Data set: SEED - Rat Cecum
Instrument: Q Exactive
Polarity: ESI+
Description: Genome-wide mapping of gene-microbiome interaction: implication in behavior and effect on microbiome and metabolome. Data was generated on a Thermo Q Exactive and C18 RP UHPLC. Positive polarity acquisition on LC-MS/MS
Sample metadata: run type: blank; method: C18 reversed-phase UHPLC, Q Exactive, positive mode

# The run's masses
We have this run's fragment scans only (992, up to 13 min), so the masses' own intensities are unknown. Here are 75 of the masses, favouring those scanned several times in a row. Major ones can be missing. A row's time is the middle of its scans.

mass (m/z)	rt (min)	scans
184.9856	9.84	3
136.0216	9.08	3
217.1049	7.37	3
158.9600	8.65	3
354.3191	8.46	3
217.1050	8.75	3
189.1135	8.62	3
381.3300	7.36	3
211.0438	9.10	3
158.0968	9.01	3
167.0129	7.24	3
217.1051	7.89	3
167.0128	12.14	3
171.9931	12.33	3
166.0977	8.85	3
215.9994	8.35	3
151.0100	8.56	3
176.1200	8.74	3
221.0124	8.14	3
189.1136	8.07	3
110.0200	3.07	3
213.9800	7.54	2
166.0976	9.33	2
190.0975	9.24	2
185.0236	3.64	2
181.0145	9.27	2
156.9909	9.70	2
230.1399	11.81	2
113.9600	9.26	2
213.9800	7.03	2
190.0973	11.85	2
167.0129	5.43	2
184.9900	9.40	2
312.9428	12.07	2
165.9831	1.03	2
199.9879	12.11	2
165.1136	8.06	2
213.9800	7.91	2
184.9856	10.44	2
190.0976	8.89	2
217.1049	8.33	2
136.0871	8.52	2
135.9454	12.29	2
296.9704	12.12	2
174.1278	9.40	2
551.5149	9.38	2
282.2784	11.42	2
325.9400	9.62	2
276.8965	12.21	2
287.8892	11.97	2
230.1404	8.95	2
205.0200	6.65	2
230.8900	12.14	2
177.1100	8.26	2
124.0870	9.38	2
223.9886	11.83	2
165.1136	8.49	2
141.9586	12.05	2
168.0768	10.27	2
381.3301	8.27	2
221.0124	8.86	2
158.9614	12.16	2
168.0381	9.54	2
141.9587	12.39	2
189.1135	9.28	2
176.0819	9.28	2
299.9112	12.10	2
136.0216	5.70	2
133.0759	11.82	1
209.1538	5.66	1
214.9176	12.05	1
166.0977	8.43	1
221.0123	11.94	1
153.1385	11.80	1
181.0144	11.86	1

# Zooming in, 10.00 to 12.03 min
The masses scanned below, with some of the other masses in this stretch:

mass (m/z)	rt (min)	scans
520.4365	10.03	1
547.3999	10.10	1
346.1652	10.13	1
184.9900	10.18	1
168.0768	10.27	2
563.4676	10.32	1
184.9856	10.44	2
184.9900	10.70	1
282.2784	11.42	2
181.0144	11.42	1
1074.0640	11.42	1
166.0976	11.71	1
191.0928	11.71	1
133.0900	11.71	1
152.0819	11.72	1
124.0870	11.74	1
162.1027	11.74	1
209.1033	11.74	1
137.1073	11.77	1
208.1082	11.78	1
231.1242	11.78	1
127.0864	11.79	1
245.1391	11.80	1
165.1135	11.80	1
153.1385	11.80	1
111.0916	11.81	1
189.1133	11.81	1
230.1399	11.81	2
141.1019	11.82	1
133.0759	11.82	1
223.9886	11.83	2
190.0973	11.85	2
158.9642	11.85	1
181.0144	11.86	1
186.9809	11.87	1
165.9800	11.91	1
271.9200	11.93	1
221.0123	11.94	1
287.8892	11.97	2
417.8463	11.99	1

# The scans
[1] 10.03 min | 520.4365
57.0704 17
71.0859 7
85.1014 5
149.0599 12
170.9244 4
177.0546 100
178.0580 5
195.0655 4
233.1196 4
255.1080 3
Likely formula C32H54O4 ([M+NH4]+, ion C32H58NO4+).
Peak assignments:
- 195.0655 C10H11O4+
- 177.0546 C10H9O3+
- 149.0599 C9H9O2+
- 85.1014 C6H13+
- 71.0859 C5H11+
- 57.0704 C4H9+

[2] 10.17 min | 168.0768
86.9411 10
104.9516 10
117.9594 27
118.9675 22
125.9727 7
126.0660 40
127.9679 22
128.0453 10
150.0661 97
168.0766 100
Likely formula C7H9N3O2 ([M+H]+, ion C7H10N3O2+).
Candidates for C7H9N3O2 [M+H]+, with the chance of each:
- N-(6-methoxypyrimidin-4-yl)acetamide, COc1cc(NC(C)=O)ncn1 12%
- none of these 88%
Peak assignments:
- 168.0766 C7H10N3O2+ precursor
- 150.0661 C7H8N3O+ (H2O lost)
- 128.0453 C4H6N3O2+ (C3H4 lost)
- 126.0660 C5H8N3O+ (C2H2O lost)

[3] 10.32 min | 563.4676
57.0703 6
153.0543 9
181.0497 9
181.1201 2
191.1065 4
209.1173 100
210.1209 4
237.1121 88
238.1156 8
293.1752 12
The ion is C35H63O5+.
Peak assignments:
- 293.1752 C17H25O4+
- 237.1121 C13H17O4+
- 209.1173 C12H17O3+
- 191.1065 C12H15O2+
- 181.0497 C9H9O4+
- 153.0543 C8H9O3+
- 57.0703 C4H9+

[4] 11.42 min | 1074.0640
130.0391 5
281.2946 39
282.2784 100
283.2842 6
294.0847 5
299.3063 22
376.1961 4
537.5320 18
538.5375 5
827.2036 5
Tentative composition C68H137N4O4+.
Peak assignments:
- 299.3063 C18H39N2O+
- 282.2784 C18H36NO+
- 281.2946 C18H37N2+
- 130.0391 C7H4N3+

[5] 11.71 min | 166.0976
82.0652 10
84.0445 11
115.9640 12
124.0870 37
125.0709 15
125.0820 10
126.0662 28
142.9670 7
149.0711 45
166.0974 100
The ion is C8H12N3O+.
Peak assignments:
- 166.0974 C8H12N3O+ precursor
- 149.0711 C8H9N2O+ (NH3 lost)
- 126.0662 C5H8N3O+ (C3H4 lost)
- 125.0709 C6H9N2O+ (C2H3N lost)
- 124.0870 C6H10N3+ (C2H2O lost)
- 84.0445 C4H6NO+ (C4H6N2 lost)
- 82.0652 C5H8N+ (C3H4N2O lost)

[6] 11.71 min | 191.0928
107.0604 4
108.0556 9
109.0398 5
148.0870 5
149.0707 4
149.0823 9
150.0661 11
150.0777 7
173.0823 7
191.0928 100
The ion is C9H11N4O+.
Peak assignments:
- 191.0928 C9H11N4O+ precursor
- 173.0823 C9H9N4+ (H2O lost)
- 150.0661 C7H8N3O+ (C2H3N lost)
- 149.0823 C7H9N4+ (C2H2O lost)
- 149.0707 C8H9N2O+ (CH2N2 lost)
- 148.0870 C8H10N3+ (HNCO lost)
- 109.0398 C5H5N2O+ (C4H6N2 lost)
- 108.0556 C5H6N3+ (C4H5NO lost)
- 107.0604 C6H7N2+ (C3H4N2O lost)

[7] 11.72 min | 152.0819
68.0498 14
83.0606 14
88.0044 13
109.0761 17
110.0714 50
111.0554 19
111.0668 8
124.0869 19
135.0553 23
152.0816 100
The ion is C7H10N3O+.
Peak assignments:
- 152.0816 C7H10N3O+ precursor
- 135.0553 C7H7N2O+ (NH3 lost)
- 124.0869 C6H10N3+ (CO lost)
- 111.0554 C5H7N2O+ (C2H3N lost)
- 110.0714 C5H8N3+ (C2H2O lost)
- 109.0761 C6H9N2+ (HNCO lost)
- 83.0606 C4H7N2+ (C3H3NO lost)
- 68.0498 C4H6N+ (C3H4N2O lost)

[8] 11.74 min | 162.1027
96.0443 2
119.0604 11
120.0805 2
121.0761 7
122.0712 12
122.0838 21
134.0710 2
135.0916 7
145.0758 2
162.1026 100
The ion is C9H12N3+.
Peak assignments:
- 162.1026 C9H12N3+ precursor
- 145.0758 C9H9N2+ (NH3 lost)
- 135.0916 C8H11N2+ (HCN lost)
- 134.0710 C7H8N3+ (C2H4 lost)
- 122.0838 C7H10N2+•
- 122.0712 C6H8N3+ (C3H4 lost)
- 121.0761 C7H9N2+ (C2H3N lost)
- 120.0805 C8H10N+ (CH2N2 lost)
- 119.0604 C7H7N2+ (C2H5N lost)

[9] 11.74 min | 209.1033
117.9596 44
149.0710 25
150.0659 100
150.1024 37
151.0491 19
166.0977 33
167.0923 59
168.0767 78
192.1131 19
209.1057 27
The ion is C9H13N4O2+.
Peak assignments:
- 209.1057 C9H13N4O2+ precursor
- 168.0767 C7H10N3O2+ (C2H3N lost)
- 167.0923 C7H11N4O+ (C2H2O lost)
- 166.0977 C8H12N3O+ (HNCO lost)
- 150.1024 C8H12N3+ (CHNO2 lost)
- 150.0659 C7H8N3O+ (C2H5NO lost)
- 149.0710 C8H9N2O+ (CH4N2O lost)

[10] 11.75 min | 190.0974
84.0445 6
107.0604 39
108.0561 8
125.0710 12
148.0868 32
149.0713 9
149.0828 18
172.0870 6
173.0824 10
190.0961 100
The ion is C10H12N3O+.
Peak assignments:
- 190.0961 C10H12N3O+ precursor
- 172.0870 C10H10N3+ (H2O lost)
- 149.0828 C9H11NO+•
- 149.0713 C8H9N2O+ (C2H3N lost)
- 148.0868 C8H10N3+ (C2H2O lost)
- 125.0710 C6H9N2O+ (C4H3N lost)
- 108.0561 C5H6N3+ (C5H6O lost)
- 107.0604 C6H7N2+ (C4H5NO lost)
- 84.0445 C4H6NO+

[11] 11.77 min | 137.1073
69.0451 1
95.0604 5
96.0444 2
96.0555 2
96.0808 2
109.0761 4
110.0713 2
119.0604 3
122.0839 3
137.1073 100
The ion is C8H13N2+. Likely class: Diazines.
Peak assignments:
- 137.1073 C8H13N2+ precursor
- 122.0839 C7H10N2+•
- 109.0761 C6H9N2+ (C2H4 lost)
- 96.0808 C6H10N+ (C2H3N lost)
- 95.0604 C5H7N2+ (C3H6 lost)
- 69.0451 C3H5N2+ (C5H8 lost)

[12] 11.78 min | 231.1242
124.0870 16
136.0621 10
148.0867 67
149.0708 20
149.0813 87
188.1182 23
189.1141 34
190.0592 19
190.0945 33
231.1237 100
The ion is C12H15N4O+.
Peak assignments:
- 231.1237 C12H15N4O+ precursor
- 189.1141 C10H13N4+ (C2H2O lost)
- 188.1182 C11H14N3+ (HNCO lost)
- 149.0813 C7H9N4+ (C5H6O lost)
- 149.0708 C8H9N2O+ (C4H6N2 lost)
- 148.0867 C8H10N3+ (C4H5NO lost)
- 136.0621 C7H8N2O+•
- 124.0870 C6H10N3+

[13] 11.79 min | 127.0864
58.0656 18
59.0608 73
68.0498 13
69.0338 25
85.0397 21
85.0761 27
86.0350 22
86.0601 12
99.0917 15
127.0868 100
Likely formula C6H10N2O ([M+H]+, ion C6H11N2O+).
Candidates for C6H10N2O [M+H]+, with the chance of each:
- 2,4-dimethyl-4,5-dihydro-1H-pyrimidin-6-one, CC1=NC(C)CC(=O)N1 34%
- none of these 66%
Peak assignments:
- 127.0868 C6H11N2O+ precursor
- 99.0917 C5H11N2+ (CO lost)
- 86.0601 C4H8NO+ (C2H3N lost)
- 85.0761 C4H9N2+ (C2H2O lost)
- 85.0397 C3H5N2O+ (C3H6 lost)
- 69.0338 C4H5O+ (C2H6N2 lost)
- 68.0498 C4H6N+ (C2H5NO lost)
- 59.0608 C2H7N2+ (C4H4O lost)
- 58.0656 C3H8N+ (C3H3NO lost)

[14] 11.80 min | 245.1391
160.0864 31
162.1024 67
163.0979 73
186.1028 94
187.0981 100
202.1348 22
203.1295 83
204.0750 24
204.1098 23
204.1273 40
Formula C13H16N4O ([M+H]+), rings plus double bonds: 8. No structure assigned.
Peak assignments:
- 203.1295 C11H15N4+ (C2H2O lost)
- 187.0981 C10H11N4+ (C3H6O lost)
- 186.1028 C11H12N3+ (C2H5NO lost)
- 163.0979 C8H11N4+ (C5H6O lost)
- 162.1024 C9H12N3+ (C4H5NO lost)
- 160.0864 C9H10N3+ (C4H7NO lost)

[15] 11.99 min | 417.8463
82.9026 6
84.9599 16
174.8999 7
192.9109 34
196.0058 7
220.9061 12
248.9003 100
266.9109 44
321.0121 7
Reads as inorganic or metal-containing ion.

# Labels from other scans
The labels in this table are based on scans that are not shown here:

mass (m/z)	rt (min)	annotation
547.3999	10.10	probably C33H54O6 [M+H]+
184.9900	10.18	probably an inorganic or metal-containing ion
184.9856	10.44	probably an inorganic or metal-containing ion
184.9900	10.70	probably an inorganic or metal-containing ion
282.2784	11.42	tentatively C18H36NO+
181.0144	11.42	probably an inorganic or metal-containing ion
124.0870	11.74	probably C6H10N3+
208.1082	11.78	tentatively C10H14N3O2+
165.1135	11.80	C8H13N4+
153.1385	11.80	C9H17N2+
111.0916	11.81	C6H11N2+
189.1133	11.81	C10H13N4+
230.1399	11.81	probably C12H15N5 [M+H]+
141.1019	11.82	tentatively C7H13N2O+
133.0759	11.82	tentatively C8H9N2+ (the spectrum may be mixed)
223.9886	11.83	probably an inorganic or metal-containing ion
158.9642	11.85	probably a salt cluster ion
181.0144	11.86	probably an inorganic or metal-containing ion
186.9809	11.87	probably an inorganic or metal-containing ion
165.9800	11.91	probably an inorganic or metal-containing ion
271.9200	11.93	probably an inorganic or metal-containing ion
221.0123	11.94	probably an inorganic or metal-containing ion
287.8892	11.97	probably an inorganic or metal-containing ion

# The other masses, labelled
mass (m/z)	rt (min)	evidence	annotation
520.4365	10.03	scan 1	probably C32H54O4 [M+NH4]+
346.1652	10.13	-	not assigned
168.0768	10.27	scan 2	probably C7H9N3O2 [M+H]+
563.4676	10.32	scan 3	C35H63O5+
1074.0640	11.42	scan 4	tentatively C68H137N4O4+
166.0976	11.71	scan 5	C8H12N3O+
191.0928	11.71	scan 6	C9H11N4O+
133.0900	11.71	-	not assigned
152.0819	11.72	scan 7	C7H10N3O+
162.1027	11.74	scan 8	C9H12N3+
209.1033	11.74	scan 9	C9H13N4O2+
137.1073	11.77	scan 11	C8H13N2+
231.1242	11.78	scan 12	C12H15N4O+
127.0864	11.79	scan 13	probably C6H10N2O [M+H]+
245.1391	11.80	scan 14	probably C13H16N4O [M+H]+
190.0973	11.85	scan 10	C10H12N3O+
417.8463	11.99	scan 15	probably an inorganic or metal-containing ion